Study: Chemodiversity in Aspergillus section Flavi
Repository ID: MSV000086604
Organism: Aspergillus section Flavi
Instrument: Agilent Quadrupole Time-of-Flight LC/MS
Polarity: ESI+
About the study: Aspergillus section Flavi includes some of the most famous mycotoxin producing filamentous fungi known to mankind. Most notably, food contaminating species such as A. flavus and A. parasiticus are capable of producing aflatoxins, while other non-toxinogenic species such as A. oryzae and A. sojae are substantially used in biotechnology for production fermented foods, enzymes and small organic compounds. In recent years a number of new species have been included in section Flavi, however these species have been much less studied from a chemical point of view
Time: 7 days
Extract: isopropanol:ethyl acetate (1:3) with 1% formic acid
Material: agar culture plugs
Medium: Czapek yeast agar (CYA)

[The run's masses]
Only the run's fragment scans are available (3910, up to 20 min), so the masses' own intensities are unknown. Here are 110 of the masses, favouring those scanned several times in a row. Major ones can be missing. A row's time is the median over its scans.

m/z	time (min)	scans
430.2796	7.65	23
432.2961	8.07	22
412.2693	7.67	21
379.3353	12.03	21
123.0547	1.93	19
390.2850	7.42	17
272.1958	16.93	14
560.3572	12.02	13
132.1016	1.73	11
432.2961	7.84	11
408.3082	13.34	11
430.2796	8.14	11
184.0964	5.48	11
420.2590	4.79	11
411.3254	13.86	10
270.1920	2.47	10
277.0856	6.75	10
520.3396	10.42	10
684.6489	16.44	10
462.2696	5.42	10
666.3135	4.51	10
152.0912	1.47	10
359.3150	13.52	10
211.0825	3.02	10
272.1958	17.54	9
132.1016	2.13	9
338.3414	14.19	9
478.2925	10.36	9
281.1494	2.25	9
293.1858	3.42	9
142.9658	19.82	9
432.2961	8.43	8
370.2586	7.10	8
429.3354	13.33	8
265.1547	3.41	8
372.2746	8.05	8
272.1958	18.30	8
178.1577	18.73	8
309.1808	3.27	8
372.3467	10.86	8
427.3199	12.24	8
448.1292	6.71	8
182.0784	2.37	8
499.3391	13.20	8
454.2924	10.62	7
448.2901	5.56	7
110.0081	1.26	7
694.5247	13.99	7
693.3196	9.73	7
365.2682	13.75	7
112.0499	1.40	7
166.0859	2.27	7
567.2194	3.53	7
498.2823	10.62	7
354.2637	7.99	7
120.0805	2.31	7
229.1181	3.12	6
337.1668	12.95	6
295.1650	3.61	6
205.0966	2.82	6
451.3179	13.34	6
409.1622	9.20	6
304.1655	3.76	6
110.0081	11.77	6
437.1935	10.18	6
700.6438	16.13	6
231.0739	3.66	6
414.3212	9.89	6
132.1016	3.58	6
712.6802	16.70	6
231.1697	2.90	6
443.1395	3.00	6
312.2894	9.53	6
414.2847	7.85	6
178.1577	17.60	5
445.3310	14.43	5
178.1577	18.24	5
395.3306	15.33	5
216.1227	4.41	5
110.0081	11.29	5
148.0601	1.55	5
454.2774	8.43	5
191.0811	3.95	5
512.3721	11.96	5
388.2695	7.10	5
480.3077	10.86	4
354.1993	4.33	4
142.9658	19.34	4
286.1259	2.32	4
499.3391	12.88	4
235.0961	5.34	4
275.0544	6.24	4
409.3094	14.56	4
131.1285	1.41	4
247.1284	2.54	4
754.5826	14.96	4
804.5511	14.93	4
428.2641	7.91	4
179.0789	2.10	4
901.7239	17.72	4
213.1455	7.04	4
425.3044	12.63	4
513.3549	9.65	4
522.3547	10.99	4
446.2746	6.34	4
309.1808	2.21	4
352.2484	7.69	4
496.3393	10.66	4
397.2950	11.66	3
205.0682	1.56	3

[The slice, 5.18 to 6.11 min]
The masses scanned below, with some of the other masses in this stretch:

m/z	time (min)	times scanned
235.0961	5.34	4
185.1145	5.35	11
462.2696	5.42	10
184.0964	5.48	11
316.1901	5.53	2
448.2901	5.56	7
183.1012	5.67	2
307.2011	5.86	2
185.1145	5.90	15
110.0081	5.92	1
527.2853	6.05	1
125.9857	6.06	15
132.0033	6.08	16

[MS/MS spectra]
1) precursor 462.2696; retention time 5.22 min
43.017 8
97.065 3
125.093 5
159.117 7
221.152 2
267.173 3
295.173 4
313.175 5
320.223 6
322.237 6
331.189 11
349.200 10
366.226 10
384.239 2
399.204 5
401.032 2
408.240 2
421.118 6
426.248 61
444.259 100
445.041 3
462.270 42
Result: Precursor loses H2O to 444.259, 2 H2O to 426.248. By mass alone: 159.117 C12H15+, 43.017 C2H3O+. No formula scored well. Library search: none.

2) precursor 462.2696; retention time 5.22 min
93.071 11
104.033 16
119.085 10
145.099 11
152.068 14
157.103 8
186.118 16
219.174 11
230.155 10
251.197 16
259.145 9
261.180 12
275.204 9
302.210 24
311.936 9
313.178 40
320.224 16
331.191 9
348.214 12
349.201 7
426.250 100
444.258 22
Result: Ion formula probably C22H40NO9+.

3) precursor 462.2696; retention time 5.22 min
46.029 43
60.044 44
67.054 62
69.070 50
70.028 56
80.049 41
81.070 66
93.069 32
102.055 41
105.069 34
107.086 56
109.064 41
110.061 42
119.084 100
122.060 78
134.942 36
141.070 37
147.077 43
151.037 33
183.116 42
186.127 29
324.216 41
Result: By mass alone: 141.070 C11H9+, 122.060 C7H8NO+, 102.055 C4H8NO2+, 81.070 C6H9+, 80.049 C5H6N+, 70.028 C3H4NO+, 67.054 C5H7+, 60.044 C2H6NO+. No formula scored well. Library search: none.

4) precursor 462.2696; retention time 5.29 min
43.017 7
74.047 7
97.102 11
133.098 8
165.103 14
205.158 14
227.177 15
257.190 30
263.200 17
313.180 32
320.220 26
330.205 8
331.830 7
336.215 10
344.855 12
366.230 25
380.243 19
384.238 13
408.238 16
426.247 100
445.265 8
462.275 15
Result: Precursor loses 2 H2O to 426.247, 3 H2O to 408.238. By mass alone: 43.017 C2H3O+. No formula scored well. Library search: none.

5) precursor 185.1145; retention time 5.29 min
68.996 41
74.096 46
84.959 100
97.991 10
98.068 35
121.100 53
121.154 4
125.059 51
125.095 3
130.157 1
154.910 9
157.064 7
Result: Reads as inorganic or metal-containing ion. A better scan would help confirm this. Confidence 0.78.

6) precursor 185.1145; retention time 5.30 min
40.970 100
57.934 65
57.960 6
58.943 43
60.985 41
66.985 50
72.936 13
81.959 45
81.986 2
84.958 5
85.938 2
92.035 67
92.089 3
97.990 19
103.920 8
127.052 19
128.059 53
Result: Reads as inorganic or metal-containing ion. A better scan would help confirm this. Confidence 0.78.

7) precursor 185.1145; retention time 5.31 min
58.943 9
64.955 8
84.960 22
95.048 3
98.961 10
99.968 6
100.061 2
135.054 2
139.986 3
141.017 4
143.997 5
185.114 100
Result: Reads as inorganic or metal-containing ion. Confidence 0.80.

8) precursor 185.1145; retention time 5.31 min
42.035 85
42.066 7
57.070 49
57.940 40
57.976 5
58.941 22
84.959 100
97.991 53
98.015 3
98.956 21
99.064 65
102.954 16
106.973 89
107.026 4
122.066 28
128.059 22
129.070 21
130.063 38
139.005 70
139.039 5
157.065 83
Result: Reads as inorganic or metal-containing ion. A better scan would help confirm this. Confidence 0.78.

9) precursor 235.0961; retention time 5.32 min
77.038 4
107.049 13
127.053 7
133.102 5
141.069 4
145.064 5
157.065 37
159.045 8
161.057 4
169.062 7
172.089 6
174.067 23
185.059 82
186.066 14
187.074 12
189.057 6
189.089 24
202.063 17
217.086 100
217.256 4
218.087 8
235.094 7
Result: Ion C13H15O4+, likely [M+H]+ of C13H14O4; structure open. Confidence 0.79.
Peak formulas, by exact mass: 107.049: C7H7O+ | 127.053: C10H7+ | 145.064: C10H9O+ (loss of C3H6O3) | 157.065: C11H9O+ (loss of C2H6O3) | 159.045: C10H7O2+ (loss of C3H8O2) | 174.067: C11H10O2+• | 185.059: C12H9O2+ | 186.066: C12H10O2+• | 187.074: C12H11O2+ (loss of CH4O2) | 202.063: C12H10O3+• | 217.086: C13H13O3+ (loss of H2O) | 235.094: C13H15O4+ precursor

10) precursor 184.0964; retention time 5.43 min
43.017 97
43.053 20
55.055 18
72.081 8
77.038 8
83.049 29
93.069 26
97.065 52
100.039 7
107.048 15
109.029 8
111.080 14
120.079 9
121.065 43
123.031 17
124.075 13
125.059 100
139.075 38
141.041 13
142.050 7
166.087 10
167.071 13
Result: Ion C9H14NO3+, likely [M+H]+ of C9H13NO3; structure open. Confidence 0.93.
Peak formulas, by exact mass: 43.017: C2H3O+ | 55.055: C4H7+ | 72.081: C4H10N+ | 77.038: C6H5+ | 83.049: C5H7O+ | 93.069: C7H9+ (loss of C2H5NO3) | 97.065: C6H9O+ (loss of C3H5NO2) | 100.039: C4H6NO2+ (loss of C5H8O) | 107.048: C7H7O+ (loss of C2H7NO2) | 109.029: C6H5O2+ (loss of C3H9NO) | 111.080: C7H11O+ (loss of C2H3NO2) | 121.065: C8H9O+ (loss of CH5NO2) | 123.031: C6H5NO2+• | 124.075: C7H10NO+ (loss of C2H4O2) | 125.059: C7H9O2+ (loss of C2H5NO) | 139.075: C8H11O2+ (loss of CH3NO) | 141.041: C6H7NO3+• | 142.050: C6H8NO3+ (loss of C3H6) | 166.087: C9H12NO2+ (loss of H2O)
Ranked candidates for C9H13NO3 [M+H]+: 3-Aipta, CC(=O)C1=C(O)C(C(C)C)NC1=O (0.41) | chaetoglocin C, CCC1CNC(=O)C(C(C)=O)=C1O (0.09) | 4-butanoylpiperidine-2,6-dione, CCCC(=O)C1CC(=O)NC(=O)C1 (0.03) | not listed (0.47)

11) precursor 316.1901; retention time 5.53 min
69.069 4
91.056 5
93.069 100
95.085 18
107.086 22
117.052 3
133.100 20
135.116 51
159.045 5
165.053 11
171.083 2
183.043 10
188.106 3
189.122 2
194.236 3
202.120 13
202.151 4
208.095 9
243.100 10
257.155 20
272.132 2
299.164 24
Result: The ion is C19H26NO3+. Confidence 1.00.
Peak formulas, by exact mass: 69.069: C5H9+ | 93.069: C7H9+ | 95.085: C7H11+ | 107.086: C8H11+ | 133.100: C10H13+ | 135.116: C10H15+ | 165.053: C9H9O3+ | 299.164: C19H23O3+ (loss of NH3)

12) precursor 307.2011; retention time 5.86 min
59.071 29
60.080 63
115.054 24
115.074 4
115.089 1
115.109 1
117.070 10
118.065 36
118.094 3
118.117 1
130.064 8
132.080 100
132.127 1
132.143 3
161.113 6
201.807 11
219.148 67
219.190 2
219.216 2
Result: Ion C17H27N2O3+, likely [M+H]+ of C17H26N2O3; structure open. Confidence 0.75.
Peak formulas, by exact mass: 60.080: C3H10N+ | 115.054: C9H7+ | 117.070: C9H9+ | 118.065: C8H8N+ | 130.064: C9H8N+ | 132.080: C9H10N+ | 219.148: C13H19N2O+ (loss of C4H8O2)

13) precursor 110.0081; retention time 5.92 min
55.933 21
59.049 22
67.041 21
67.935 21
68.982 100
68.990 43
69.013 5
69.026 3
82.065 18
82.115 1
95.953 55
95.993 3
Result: Reads as inorganic or metal-containing ion. Confidence 0.80.

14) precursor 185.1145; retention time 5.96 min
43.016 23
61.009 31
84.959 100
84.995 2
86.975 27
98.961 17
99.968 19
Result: Reads as inorganic or metal-containing ion. A better scan would help confirm this. Confidence 0.78.

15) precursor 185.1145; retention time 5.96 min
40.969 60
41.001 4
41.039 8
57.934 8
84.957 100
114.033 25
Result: Reads as inorganic or metal-containing ion. A better scan would help confirm this. Confidence 0.78.

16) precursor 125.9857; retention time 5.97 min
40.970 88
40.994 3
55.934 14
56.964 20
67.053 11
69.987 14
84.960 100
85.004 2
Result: Reads as inorganic or metal-containing ion. Confidence 0.80.

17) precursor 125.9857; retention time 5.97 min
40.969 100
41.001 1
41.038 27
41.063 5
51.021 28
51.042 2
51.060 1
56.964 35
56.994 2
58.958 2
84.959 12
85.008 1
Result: Reads as inorganic or metal-containing ion. Confidence 0.80.

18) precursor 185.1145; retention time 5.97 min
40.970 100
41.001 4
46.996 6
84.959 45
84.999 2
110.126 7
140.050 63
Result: Reads as inorganic or metal-containing ion. A better scan would help confirm this. Confidence 0.78.

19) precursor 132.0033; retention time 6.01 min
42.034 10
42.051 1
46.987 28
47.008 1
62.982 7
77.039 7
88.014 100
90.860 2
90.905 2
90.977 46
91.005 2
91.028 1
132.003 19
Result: Reads as inorganic or metal-containing ion. A better scan would help confirm this. Confidence 0.78.

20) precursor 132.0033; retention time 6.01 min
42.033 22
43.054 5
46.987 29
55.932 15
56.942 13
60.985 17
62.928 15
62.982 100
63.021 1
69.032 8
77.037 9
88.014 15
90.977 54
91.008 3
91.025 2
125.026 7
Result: Reads as inorganic or metal-containing ion. Confidence 0.80.

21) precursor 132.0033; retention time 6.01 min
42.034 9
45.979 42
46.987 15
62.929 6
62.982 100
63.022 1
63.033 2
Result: Reads as inorganic or metal-containing ion. Confidence 0.80.

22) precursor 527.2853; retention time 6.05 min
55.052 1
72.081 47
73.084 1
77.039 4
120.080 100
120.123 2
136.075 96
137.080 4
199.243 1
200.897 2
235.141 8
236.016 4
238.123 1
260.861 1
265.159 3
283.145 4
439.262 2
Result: The ion is C28H39N4O6+. Confidence 1.00. Likely class: Polypeptides.
Peak formulas, by exact mass: 72.081: C4H10N+ | 120.080: C8H10N+ | 136.075: C8H10NO+

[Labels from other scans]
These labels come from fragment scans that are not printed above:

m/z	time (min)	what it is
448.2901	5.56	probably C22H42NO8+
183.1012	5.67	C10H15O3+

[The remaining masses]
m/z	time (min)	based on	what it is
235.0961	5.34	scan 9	probably C13H14O4 [M+H]+
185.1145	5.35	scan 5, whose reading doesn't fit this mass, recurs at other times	unassigned (perhaps background, or a peak's tail)
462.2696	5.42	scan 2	tentatively C22H40NO9+
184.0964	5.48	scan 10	probably C9H13NO3 [M+H]+
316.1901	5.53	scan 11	C19H26NO3+
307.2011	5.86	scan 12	probably C17H26N2O3 [M+H]+
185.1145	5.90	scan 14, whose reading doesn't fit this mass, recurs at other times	unassigned (perhaps background, or a peak's tail)
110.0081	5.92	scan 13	probably an inorganic or metal-containing ion
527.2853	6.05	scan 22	C28H39N4O6+
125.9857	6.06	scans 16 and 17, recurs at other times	probably an inorganic or metal-containing ion (perhaps background, or a peak's tail)
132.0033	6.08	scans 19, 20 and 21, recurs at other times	probably an inorganic or metal-containing ion (perhaps background, or a peak's tail)